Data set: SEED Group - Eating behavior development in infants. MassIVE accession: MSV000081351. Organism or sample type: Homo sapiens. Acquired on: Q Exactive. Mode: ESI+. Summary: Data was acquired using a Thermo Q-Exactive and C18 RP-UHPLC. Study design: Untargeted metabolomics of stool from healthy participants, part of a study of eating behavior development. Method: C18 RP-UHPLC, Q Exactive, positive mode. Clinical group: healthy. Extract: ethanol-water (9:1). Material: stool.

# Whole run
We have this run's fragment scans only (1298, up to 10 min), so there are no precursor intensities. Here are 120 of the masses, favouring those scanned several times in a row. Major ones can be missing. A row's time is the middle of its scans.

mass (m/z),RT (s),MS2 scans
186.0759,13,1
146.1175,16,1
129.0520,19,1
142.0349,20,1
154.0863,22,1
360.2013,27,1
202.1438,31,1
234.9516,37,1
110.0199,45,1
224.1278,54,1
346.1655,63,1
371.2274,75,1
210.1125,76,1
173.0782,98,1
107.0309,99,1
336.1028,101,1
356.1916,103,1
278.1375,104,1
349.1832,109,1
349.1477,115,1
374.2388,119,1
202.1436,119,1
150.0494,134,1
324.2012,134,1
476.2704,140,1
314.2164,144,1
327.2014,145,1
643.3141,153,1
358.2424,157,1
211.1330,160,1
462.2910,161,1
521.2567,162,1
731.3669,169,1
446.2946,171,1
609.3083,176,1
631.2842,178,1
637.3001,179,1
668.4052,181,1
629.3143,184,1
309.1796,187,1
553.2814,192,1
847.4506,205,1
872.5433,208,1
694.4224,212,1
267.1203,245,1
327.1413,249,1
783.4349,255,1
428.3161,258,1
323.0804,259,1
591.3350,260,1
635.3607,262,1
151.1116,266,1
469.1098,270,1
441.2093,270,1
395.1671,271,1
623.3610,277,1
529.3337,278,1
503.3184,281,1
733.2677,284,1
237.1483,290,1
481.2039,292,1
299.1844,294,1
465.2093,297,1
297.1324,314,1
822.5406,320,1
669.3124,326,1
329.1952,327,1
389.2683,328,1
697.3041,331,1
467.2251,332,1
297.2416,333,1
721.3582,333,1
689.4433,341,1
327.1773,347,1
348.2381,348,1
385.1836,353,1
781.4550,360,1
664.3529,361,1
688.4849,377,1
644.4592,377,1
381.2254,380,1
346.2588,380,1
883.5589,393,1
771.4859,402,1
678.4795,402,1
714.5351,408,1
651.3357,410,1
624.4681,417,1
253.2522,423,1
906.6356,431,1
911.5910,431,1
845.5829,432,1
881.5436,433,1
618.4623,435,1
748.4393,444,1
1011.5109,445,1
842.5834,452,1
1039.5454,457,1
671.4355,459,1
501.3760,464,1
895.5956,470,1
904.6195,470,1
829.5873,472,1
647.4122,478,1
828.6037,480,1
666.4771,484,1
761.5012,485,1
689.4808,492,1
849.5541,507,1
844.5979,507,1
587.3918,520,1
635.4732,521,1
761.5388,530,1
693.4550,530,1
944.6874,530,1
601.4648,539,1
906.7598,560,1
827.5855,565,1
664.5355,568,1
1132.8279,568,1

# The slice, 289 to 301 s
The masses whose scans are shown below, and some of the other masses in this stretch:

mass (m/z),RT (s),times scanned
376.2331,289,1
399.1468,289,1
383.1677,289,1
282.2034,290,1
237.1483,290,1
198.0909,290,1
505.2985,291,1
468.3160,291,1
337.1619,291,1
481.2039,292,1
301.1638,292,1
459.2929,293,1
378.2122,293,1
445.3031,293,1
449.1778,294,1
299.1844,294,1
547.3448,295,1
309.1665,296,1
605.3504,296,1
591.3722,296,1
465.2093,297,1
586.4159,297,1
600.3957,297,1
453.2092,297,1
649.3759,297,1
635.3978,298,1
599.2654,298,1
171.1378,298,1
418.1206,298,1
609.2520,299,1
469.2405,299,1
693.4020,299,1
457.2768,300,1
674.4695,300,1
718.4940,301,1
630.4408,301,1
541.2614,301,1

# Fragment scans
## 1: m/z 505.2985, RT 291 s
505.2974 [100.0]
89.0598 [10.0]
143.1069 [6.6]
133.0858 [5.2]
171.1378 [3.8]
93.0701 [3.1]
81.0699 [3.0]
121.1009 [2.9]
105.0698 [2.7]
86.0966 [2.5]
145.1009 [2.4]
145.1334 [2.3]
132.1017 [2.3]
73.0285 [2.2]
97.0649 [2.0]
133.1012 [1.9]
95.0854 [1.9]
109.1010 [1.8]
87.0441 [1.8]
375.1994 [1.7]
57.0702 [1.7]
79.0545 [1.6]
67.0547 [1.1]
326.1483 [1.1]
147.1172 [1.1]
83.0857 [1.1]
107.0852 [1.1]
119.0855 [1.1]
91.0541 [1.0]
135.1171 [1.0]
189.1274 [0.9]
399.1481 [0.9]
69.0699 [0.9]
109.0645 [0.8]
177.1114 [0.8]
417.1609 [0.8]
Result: Small ions: 147.1172 C11H15+, 145.1009 C11H13+, 135.1171 C10H15+, 121.1009 C9H13+, 119.0855 C9H11+, 109.1010 C8H13+, 107.0852 C8H11+, 105.0698 C8H9+, 95.0854 C7H11+, 93.0701 C7H9+, 91.0541 C7H7+, 89.0598 C4H9O2+, 87.0441 C4H7O2+, 86.0966 C5H12N+, 83.0857 C6H11+, 81.0699 C6H9+, 79.0545 C6H7+, 73.0285 C3H5O2+, 69.0699 C5H9+, 67.0547 C5H7+, 57.0702 C4H9+.

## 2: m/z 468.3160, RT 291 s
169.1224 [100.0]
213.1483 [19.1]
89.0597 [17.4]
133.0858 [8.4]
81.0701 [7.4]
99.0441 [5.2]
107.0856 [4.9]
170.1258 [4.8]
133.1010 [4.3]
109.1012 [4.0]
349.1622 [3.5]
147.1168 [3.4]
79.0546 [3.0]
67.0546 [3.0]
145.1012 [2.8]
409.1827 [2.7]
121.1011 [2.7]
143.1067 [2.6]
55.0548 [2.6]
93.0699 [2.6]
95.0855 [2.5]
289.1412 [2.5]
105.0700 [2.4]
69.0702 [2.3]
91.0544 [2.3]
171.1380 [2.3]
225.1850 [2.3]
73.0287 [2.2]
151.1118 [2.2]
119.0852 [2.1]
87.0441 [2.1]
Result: Ion C22H46NO9+, likely [M+NH4]+ of C22H42O9; structure open.
Peaks:
  81.0701: C6H9+
  89.0597: C4H9O2+
  99.0441: C5H7O2+
  107.0856: C8H11+
  169.1224: C10H17O2+
  213.1483: C12H21O3+

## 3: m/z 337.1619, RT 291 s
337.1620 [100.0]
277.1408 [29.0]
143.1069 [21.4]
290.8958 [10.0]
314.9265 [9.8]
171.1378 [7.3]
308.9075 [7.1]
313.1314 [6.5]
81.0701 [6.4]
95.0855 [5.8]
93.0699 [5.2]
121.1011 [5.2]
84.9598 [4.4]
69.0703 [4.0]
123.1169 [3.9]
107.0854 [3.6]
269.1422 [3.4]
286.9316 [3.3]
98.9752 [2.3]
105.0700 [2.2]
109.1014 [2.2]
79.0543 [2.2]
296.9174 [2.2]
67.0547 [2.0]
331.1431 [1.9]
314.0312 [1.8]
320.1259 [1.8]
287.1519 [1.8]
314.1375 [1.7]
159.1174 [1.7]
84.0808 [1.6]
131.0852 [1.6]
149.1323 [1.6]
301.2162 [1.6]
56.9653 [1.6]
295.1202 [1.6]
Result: Ion C16H26NaO6+, likely [M+Na]+ of C16H26O6; structure open.
Peaks:
  67.0547: C5H7+
  69.0703: C5H9+
  79.0543: C6H7+
  81.0701: C6H9+
  93.0699: C7H9+
  95.0855: C7H11+
  105.0700: C8H9+
  107.0854: C8H11+
  109.1014: C8H13+
  121.1011: C9H13+
  123.1169: C9H15+
  131.0852: C10H11+
  143.1069: C8H15O2+
  149.1323: C11H17+
  159.1174: C12H15+
  171.1378: C10H19O2+
  277.1408: C14H22NaO4+ loss of C2H4O2
  337.1620: precursor

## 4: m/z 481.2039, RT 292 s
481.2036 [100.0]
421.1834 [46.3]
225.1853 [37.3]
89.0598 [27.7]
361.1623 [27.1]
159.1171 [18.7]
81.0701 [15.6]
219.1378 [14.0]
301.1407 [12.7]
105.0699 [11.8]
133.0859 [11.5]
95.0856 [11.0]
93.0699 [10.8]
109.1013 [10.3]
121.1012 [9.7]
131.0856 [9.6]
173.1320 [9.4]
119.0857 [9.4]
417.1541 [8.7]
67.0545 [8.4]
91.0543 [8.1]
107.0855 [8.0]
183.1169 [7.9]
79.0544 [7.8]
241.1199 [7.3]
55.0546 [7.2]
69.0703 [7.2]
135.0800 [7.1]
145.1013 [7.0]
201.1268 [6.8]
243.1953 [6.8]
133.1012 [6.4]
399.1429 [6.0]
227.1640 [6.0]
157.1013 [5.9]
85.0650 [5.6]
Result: Ion C22H34NaO10+, likely [M+Na]+ of C22H34O10; structure open.
Peaks:
  55.0546: C4H7+
  67.0545: C5H7+
  69.0703: C5H9+
  79.0544: C6H7+
  81.0701: C6H9+
  85.0650: C5H9O+
  89.0598: C4H9O2+
  91.0543: C7H7+
  93.0699: C7H9+
  95.0856: C7H11+
  105.0699: C8H9+
  107.0855: C8H11+
  109.1013: C8H13+
  119.0857: C9H11+
  121.1012: C9H13+
  131.0856: C10H11+
  135.0800: C9H11O+
  145.1013: C11H13+
  157.1013: C12H13+
  159.1171: C12H15+
  173.1320: C13H17+
  183.1169: C14H15+
  201.1268: C14H17O+
  219.1378: C14H19O2+
  225.1853: C14H25O2+
  227.1640: C13H23O3+
  241.1199: C14H18NaO2+
  243.1953: C14H27O3+
  301.1407: C16H22NaO4+
  421.1834: C20H30NaO8+ loss of C2H4O2
  481.2036: precursor

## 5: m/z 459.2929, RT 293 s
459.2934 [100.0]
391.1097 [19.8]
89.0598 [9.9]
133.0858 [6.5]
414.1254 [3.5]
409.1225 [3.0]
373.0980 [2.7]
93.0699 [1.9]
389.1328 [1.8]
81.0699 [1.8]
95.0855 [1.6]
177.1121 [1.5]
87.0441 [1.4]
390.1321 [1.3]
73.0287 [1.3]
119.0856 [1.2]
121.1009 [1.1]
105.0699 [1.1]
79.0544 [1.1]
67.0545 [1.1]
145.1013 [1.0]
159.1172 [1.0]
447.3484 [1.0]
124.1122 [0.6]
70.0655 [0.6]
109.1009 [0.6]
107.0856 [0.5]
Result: Small ions: 145.1013 C11H13+, 121.1009 C9H13+, 119.0856 C9H11+, 105.0699 C8H9+, 95.0855 C7H11+, 93.0699 C7H9+, 89.0598 C4H9O2+, 87.0441 C4H7O2+, 81.0699 C6H9+, 79.0544 C6H7+, 73.0287 C3H5O2+, 67.0545 C5H7+.

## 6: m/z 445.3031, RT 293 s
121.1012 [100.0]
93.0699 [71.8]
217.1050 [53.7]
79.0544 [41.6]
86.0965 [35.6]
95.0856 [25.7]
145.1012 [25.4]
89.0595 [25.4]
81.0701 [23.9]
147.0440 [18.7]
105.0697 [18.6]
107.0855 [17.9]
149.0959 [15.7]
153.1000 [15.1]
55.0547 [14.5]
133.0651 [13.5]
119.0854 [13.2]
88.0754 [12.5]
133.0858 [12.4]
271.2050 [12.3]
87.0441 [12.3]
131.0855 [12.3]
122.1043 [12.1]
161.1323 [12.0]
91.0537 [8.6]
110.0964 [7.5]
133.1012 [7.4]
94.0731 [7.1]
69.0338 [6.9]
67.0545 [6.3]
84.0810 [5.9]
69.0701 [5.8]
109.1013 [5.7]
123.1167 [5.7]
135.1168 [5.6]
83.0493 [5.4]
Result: Ion C24H42N2NaO4+, likely [M+Na]+ of C24H42N2O4; structure open. This ion alone may not settle the call.
Peaks:
  55.0547: C4H7+
  67.0545: C5H7+
  69.0338: C4H5O+
  69.0701: C5H9+
  79.0544: C6H7+
  81.0701: C6H9+
  83.0493: C5H7O+
  84.0810: C5H10N+
  86.0965: C5H12N+
  87.0441: C4H7O2+
  88.0754: C4H10NO+
  91.0537: C7H7+
  93.0699: C7H9+
  95.0856: C7H11+
  105.0697: C8H9+
  107.0855: C8H11+
  109.1013: C8H13+
  110.0964: C7H12N+
  119.0854: C9H11+
  121.1012: C9H13+
  123.1167: C9H15+
  131.0855: C10H11+
  133.0651: C9H9O+
  135.1168: C10H15+
  145.1012: C11H13+
  147.0440: C9H7O2+
  149.0959: C10H13O+
  153.1000: C6H14N2NaO+
  161.1323: C12H17+

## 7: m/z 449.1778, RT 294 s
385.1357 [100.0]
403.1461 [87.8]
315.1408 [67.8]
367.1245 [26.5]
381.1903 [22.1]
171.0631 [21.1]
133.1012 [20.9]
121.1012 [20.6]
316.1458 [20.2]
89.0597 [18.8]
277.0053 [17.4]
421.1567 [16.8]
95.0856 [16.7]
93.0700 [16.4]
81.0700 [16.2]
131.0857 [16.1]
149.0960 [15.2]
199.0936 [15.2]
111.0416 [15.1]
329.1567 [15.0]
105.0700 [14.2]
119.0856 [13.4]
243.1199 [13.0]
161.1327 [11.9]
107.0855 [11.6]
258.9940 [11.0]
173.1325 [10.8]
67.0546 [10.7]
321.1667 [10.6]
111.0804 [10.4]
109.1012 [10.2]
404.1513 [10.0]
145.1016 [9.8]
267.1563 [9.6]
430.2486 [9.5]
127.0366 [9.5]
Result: Small ions: 173.1325 C13H17+, 161.1327 C12H17+, 145.1016 C11H13+, 131.0857 C10H11+, 121.1012 C9H13+, 119.0856 C9H11+, 109.1012 C8H13+, 107.0855 C8H11+, 105.0700 C8H9+, 95.0856 C7H11+, 93.0700 C7H9+, 89.0597 C4H9O2+, 81.0700 C6H9+, 67.0546 C5H7+.

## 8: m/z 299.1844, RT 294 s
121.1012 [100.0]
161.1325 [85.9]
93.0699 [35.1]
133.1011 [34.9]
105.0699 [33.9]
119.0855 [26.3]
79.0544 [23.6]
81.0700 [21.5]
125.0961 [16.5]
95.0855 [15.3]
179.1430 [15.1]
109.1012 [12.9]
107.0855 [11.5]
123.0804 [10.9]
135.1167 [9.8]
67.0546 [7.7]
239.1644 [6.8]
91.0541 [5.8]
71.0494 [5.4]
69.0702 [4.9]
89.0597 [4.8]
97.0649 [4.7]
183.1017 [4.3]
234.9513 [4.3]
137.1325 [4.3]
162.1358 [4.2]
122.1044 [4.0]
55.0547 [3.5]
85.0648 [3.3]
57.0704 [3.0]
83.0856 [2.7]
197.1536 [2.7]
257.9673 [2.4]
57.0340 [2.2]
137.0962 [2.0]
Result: Ion C16H27O5+, likely [M+H]+ of C16H26O5; structure open.
Peaks:
  67.0546: C5H7+
  69.0702: C5H9+
  71.0494: C4H7O+
  79.0544: C6H7+
  81.0700: C6H9+
  89.0597: C4H9O2+
  91.0541: C7H7+
  93.0699: C7H9+
  95.0855: C7H11+
  97.0649: C6H9O+
  105.0699: C8H9+
  107.0855: C8H11+
  109.1012: C8H13+
  119.0855: C9H11+
  121.1012: C9H13+
  123.0804: C8H11O+
  125.0961: C8H13O+
  135.1167: C10H15+
  137.1325: C10H17+
  161.1325: C12H17+
  179.1430: C12H19O+
  183.1017: C10H15O3+
  239.1644: C14H23O3+ loss of C2H4O2

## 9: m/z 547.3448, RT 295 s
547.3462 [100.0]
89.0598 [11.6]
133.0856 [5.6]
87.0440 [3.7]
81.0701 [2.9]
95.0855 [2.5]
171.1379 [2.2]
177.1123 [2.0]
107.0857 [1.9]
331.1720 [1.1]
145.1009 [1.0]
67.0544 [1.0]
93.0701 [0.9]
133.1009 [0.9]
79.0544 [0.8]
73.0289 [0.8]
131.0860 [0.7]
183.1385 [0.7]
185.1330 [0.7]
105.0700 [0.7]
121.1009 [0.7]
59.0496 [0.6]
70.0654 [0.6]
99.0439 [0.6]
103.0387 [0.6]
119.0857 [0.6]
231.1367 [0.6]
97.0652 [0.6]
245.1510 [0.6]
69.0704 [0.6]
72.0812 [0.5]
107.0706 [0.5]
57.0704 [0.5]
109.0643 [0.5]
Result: Ion C26H52NaO10+, likely [M+Na]+ of C26H52O10; structure open. Class: Fatty Acyls. This ion alone may not settle the call.
Peaks:
  57.0704: C4H9+
  59.0496: C3H7O+
  67.0544: C5H7+
  69.0704: C5H9+
  73.0289: C3H5O2+
  79.0544: C6H7+
  81.0701: C6H9+
  87.0440: C4H7O2+
  89.0598: C4H9O2+
  93.0701: C7H9+
  95.0855: C7H11+
  97.0652: C6H9O+
  99.0439: C5H7O2+
  103.0387: C4H7O3+
  105.0700: C8H9+
  107.0706: C4H11O3+
  107.0857: C8H11+
  109.0643: C7H9O+
  119.0857: C9H11+
  121.1009: C9H13+
  131.0860: C10H11+
  145.1009: C11H13+
  171.1379: C10H19O2+
  177.1123: C8H17O4+
  183.1385: C11H19O2+
  185.1330: C14H17+
  331.1720: C14H28NaO7+
  547.3462: precursor

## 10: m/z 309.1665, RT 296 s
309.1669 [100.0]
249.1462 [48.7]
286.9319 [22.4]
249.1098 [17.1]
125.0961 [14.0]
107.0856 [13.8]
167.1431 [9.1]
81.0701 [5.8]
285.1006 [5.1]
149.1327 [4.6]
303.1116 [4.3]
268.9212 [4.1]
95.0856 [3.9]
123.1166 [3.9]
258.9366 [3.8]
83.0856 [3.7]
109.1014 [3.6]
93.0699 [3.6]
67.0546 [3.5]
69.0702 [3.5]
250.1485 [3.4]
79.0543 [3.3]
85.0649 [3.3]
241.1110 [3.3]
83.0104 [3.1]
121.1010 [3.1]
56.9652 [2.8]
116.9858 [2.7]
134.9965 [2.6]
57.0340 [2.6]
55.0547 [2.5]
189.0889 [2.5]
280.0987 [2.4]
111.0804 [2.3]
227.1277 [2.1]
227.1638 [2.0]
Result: Ion formula probably C15H26NaO5+. This scan alone may not settle the call.
Peaks:
  55.0547: C4H7+
  57.0340: C3H5O+
  67.0546: C5H7+
  69.0702: C5H9+
  79.0543: C6H7+
  81.0701: C6H9+
  83.0104: C2H4NaO2+
  83.0856: C6H11+
  85.0649: C5H9O+
  93.0699: C7H9+
  95.0856: C7H11+
  107.0856: C8H11+
  109.1014: C8H13+
  111.0804: C7H11O+
  121.1010: C9H13+
  123.1166: C9H15+
  125.0961: C8H13O+
  149.1327: C11H17+
  167.1431: C11H19O+
  189.0889: C10H14NaO2+
  227.1277: C12H19O4+ loss of C3H7NaO
  227.1638: C13H23O3+ loss of C2H3NaO2
  249.1098: C12H18NaO4+ loss of C3H8O
  249.1462: C13H22NaO3+ loss of C2H4O2
  309.1669: precursor

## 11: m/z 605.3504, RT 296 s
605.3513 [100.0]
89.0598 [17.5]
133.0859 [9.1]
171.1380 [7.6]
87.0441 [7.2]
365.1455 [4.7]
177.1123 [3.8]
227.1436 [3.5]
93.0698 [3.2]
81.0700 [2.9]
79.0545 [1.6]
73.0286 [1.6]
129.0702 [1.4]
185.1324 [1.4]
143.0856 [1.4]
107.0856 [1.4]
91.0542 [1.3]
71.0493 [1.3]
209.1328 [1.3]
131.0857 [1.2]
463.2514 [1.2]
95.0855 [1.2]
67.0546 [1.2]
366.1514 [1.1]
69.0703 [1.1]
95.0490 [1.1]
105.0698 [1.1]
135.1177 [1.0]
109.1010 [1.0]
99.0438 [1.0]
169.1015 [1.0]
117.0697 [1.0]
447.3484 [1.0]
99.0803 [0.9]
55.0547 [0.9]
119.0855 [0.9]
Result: Small ions: 169.1015 C13H13+, 143.0856 C11H11+, 135.1177 C10H15+, 131.0857 C10H11+, 129.0702 C10H9+, 119.0855 C9H11+, 117.0697 C9H9+, 109.1010 C8H13+, 107.0856 C8H11+, 105.0698 C8H9+, 95.0855 C7H11+, 93.0698 C7H9+, 91.0542 C7H7+, 89.0598 C4H9O2+, 87.0441 C4H7O2+, 81.0700 C6H9+, 79.0545 C6H7+, 73.0286 C3H5O2+, 69.0703 C5H9+, 67.0546 C5H7+, 55.0547 C4H7+. Tentative formulas, best first: C30H53O12+ 0.12.

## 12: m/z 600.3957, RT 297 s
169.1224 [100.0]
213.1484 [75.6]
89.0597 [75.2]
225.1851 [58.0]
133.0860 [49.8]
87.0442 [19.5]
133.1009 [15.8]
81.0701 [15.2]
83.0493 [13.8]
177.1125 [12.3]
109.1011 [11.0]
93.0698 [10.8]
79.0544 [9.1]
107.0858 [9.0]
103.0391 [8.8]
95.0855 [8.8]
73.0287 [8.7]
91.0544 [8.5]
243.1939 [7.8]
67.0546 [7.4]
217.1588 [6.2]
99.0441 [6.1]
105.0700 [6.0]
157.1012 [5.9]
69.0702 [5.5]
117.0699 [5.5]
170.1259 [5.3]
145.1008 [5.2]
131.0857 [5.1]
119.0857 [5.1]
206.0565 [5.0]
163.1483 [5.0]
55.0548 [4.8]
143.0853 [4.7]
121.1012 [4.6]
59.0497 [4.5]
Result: Ion C28H58NO12+, likely [M+NH4]+ of C28H54O12; structure open.
Peaks:
  55.0548: C4H7+
  59.0497: C3H7O+
  67.0546: C5H7+
  69.0702: C5H9+
  73.0287: C3H5O2+
  79.0544: C6H7+
  81.0701: C6H9+
  83.0493: C5H7O+
  87.0442: C4H7O2+
  89.0597: C4H9O2+
  91.0544: C7H7+
  93.0698: C7H9+
  95.0855: C7H11+
  99.0441: C5H7O2+
  103.0391: C4H7O3+
  105.0700: C8H9+
  107.0858: C8H11+
  109.1011: C8H13+
  117.0699: C9H9+
  119.0857: C9H11+
  121.1012: C9H13+
  131.0857: C10H11+
  143.0853: C11H11+
  145.1008: C11H13+
  157.1012: C12H13+
  163.1483: C12H19+
  169.1224: C10H17O2+
  177.1125: C8H17O4+
  213.1484: C12H21O3+
  217.1588: C15H21O+
  225.1851: C14H25O2+
  243.1939: C14H27O3+

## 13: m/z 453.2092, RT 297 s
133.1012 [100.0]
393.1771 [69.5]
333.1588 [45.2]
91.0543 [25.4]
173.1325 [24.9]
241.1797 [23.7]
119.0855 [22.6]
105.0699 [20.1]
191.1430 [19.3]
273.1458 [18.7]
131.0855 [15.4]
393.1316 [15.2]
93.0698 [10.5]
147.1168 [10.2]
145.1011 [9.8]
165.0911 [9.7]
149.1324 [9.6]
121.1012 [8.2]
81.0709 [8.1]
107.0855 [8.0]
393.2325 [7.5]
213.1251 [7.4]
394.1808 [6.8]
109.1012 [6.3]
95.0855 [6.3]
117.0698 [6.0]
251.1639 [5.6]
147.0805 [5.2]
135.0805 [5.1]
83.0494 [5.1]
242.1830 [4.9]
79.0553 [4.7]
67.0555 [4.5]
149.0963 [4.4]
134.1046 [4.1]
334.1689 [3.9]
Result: Ion C21H34NaO9+, likely [M+Na]+ of C21H34O9; structure open. This scan alone may not settle the call.
Peaks:
  79.0553: C6H7+
  81.0709: C6H9+
  83.0494: C5H7O+
  91.0543: C7H7+
  93.0698: C7H9+
  95.0855: C7H11+
  105.0699: C8H9+
  107.0855: C8H11+
  109.1012: C8H13+
  117.0698: C9H9+
  119.0855: C9H11+
  121.1012: C9H13+
  131.0855: C10H11+
  135.0805: C9H11O+
  145.1011: C11H13+
  147.0805: C10H11O+
  147.1168: C11H15+
  149.0963: C10H13O+
  149.1324: C11H17+
  165.0911: C10H13O2+
  173.1325: C13H17+
  191.1430: C13H19O+
  213.1251: C13H18NaO+
  241.1797: C14H25O3+
  251.1639: C15H23O3+
  273.1458: C15H22NaO3+

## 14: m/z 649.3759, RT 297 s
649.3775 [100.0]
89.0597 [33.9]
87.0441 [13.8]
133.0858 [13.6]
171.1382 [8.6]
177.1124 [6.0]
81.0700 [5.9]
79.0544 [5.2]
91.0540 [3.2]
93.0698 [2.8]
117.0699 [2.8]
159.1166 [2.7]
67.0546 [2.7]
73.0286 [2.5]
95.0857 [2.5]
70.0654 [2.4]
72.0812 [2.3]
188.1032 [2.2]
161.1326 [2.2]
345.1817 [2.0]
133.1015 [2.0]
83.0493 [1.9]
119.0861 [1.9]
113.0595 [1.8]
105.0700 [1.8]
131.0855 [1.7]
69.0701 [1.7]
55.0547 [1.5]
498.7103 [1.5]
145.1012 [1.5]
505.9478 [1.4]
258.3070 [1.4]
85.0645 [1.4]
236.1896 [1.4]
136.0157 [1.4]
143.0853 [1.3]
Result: Ion C30H58NaO13+, likely [M+Na]+ of C30H58O13; structure open. This ion alone may not settle the call.
Peaks:
  55.0547: C4H7+
  67.0546: C5H7+
  69.0701: C5H9+
  73.0286: C3H5O2+
  79.0544: C6H7+
  81.0700: C6H9+
  83.0493: C5H7O+
  85.0645: C5H9O+
  87.0441: C4H7O2+
  89.0597: C4H9O2+
  91.0540: C7H7+
  93.0698: C7H9+
  95.0857: C7H11+
  105.0700: C8H9+
  113.0595: C6H9O2+
  117.0699: C9H9+
  119.0861: C9H11+
  131.0855: C10H11+
  145.1012: C11H13+
  159.1166: C12H15+
  161.1326: C12H17+
  171.1382: C10H19O2+
  177.1124: C8H17O4+
  649.3775: precursor

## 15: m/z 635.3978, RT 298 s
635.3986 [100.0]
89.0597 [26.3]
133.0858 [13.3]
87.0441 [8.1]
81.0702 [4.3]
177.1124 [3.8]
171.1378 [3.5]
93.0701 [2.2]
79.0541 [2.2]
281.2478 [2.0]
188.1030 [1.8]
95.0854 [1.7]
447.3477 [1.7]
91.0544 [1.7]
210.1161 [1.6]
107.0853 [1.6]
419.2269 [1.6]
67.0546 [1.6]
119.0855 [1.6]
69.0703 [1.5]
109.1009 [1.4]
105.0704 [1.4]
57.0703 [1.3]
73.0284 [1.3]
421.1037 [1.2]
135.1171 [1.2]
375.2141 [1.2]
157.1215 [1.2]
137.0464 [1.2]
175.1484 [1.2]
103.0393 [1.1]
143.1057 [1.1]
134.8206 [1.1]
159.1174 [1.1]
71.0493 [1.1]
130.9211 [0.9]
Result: Ion formula probably C30H60NaO12+. This ion alone may not settle the call.
Peaks:
  57.0703: C4H9+
  67.0546: C5H7+
  69.0703: C5H9+
  71.0493: C4H7O+
  73.0284: C3H5O2+
  79.0541: C6H7+
  81.0702: C6H9+
  87.0441: C4H7O2+
  89.0597: C4H9O2+
  91.0544: C7H7+
  93.0701: C7H9+
  95.0854: C7H11+
  103.0393: C4H7O3+
  105.0704: C8H9+
  107.0853: C8H11+
  109.1009: C8H13+
  119.0855: C9H11+
  135.1171: C10H15+
  143.1057: C8H15O2+
  157.1215: C9H17O2+
  159.1174: C12H15+
  171.1378: C10H19O2+
  175.1484: C13H19+
  177.1124: C8H17O4+
  281.2478: C18H33O2+
  419.2269: C18H36NaO9+
  447.3477: C28H47O4+
  635.3986: precursor

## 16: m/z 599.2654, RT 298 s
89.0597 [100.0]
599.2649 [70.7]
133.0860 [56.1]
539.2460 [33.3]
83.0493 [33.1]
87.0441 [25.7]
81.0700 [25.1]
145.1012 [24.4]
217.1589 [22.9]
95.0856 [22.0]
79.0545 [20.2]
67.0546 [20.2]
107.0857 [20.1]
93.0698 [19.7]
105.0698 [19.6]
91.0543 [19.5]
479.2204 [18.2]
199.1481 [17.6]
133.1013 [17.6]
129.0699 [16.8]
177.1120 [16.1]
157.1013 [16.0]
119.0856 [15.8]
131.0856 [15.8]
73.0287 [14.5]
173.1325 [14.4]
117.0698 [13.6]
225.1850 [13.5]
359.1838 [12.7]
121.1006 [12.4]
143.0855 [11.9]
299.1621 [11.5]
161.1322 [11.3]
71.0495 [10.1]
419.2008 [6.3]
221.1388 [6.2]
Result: Ion formula probably C27H44NaO13+. This ion alone may not settle the call.
Peaks:
  67.0546: C5H7+
  71.0495: C4H7O+
  73.0287: C3H5O2+
  79.0545: C6H7+
  81.0700: C6H9+
  83.0493: C5H7O+
  87.0441: C4H7O2+
  89.0597: C4H9O2+
  91.0543: C7H7+
  93.0698: C7H9+
  95.0856: C7H11+
  105.0698: C8H9+
  107.0857: C8H11+
  117.0698: C9H9+
  119.0856: C9H11+
  121.1006: C9H13+
  129.0699: C10H9+
  131.0856: C10H11+
  143.0855: C11H11+
  145.1012: C11H13+
  157.1013: C12H13+
  161.1322: C12H17+
  173.1325: C13H17+
  177.1120: C8H17O4+
  199.1481: C15H19+
  217.1589: C15H21O+
  221.1388: C10H21O5+
  225.1850: C14H25O2+
  359.1838: C19H28NaO5+
  539.2460: C25H40NaO11+ loss of C2H4O2
  599.2649: precursor

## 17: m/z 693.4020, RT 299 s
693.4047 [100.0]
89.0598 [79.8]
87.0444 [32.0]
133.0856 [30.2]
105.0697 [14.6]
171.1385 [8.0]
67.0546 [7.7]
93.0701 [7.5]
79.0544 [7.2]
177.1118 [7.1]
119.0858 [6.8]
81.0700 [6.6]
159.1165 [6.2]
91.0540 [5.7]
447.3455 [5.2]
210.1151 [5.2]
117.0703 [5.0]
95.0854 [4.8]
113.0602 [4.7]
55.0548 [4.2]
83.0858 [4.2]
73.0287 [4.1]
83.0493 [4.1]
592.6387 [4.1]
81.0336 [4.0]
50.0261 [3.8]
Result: Tentatively CCCCCCCCCC(=O)OCCOCCOCCOCCOCCOCCOCCOCCOCCOCCOCC(=O)O (C32H62O14, [M+Na]+).
Peaks:
  55.0548: C4H7+
  67.0546: C5H7+
  73.0287: C3H5O2+
  79.0544: C6H7+
  81.0336: C5H5O+
  81.0700: C6H9+
  83.0493: C5H7O+
  83.0858: C6H11+
  87.0444: C4H7O2+
  89.0598: C4H9O2+
  91.0540: C7H7+
  93.0701: C7H9+
  95.0854: C7H11+
  105.0697: C8H9+
  113.0602: C6H9O2+
  117.0703: C9H9+
  119.0858: C9H11+
  159.1165: C12H15+
  171.1385: C10H19O2+
  177.1118: C8H17O4+
  447.3455: C26H48NaO4+
  693.4047: precursor
Chance of each structure for C32H62O14 [M+Na]+:
  CCCCCCCCCC(=O)OCCOCCOCCOCCOCCOCCOCCOCCOCCOCCOCC(=O)O, p=53%
  other, p=47%

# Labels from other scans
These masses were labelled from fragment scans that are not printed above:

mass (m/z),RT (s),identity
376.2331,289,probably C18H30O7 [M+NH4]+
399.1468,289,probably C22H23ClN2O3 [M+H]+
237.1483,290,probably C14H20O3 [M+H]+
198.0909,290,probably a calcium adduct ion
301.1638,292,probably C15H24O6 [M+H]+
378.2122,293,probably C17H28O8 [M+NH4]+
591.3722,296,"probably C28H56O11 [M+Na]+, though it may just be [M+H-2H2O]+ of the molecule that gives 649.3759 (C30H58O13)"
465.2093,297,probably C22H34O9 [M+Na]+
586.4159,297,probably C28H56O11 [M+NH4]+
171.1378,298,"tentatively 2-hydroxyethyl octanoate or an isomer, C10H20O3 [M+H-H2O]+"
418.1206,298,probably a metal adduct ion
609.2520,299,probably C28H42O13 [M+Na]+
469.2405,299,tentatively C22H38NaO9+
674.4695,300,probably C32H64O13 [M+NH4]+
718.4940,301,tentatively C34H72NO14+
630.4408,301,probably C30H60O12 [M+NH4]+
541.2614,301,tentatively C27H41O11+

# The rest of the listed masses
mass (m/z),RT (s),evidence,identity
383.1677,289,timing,probably [M+Na]+ of the molecule that gives 378.2122 (C17H28O8)
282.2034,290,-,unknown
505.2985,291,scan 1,unknown
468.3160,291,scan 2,probably C22H42O9 [M+NH4]+
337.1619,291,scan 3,probably C16H26O6 [M+Na]+
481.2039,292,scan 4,probably C22H34O10 [M+Na]+
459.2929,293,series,"probably a PEG-type polymer or detergent, in a series with steps of C2H4O"
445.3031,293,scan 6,probably C24H42N2O4 [M+Na]+
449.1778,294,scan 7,unknown
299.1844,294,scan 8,probably C16H26O5 [M+H]+
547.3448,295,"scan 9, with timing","probably C26H52O10 [M+Na]+, though it may just be [M+H-2H2O]+ of the molecule that gives 600.3957 (C28H54O12)"
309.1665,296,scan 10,tentatively C15H26NaO5+
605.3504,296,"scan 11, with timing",probably [M+Na]+ of the molecule that gives 600.3957 (C28H54O12)
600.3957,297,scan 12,probably C28H54O12 [M+NH4]+
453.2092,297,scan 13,probably C21H34O9 [M+Na]+
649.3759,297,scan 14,probably C30H58O13 [M+Na]+
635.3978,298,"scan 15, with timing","tentatively C30H60NaO12+, though it may just be [M+H-2H2O]+ of the molecule that gives 693.4020 (C32H62O14), usually a lab contaminant"
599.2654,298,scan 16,tentatively C27H44NaO13+
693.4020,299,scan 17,"tentatively CCCCCCCCCC(=O)OCCOCCOCCOCCOCCOCCOCCOCCOCCOCCOCC(=O)O, C32H62O14 [M+Na]+, usually a lab contaminant"
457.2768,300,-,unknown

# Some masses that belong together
- At 293 s, 2 masses probably come from one molecule, C17H28O8: 378.2122 [M+NH4]+ and 383.1677 [M+Na]+.
- At 297 s, 2 masses probably come from one molecule, C28H54O12: 600.3957 [M+NH4]+ and 605.3504 [M+Na]+.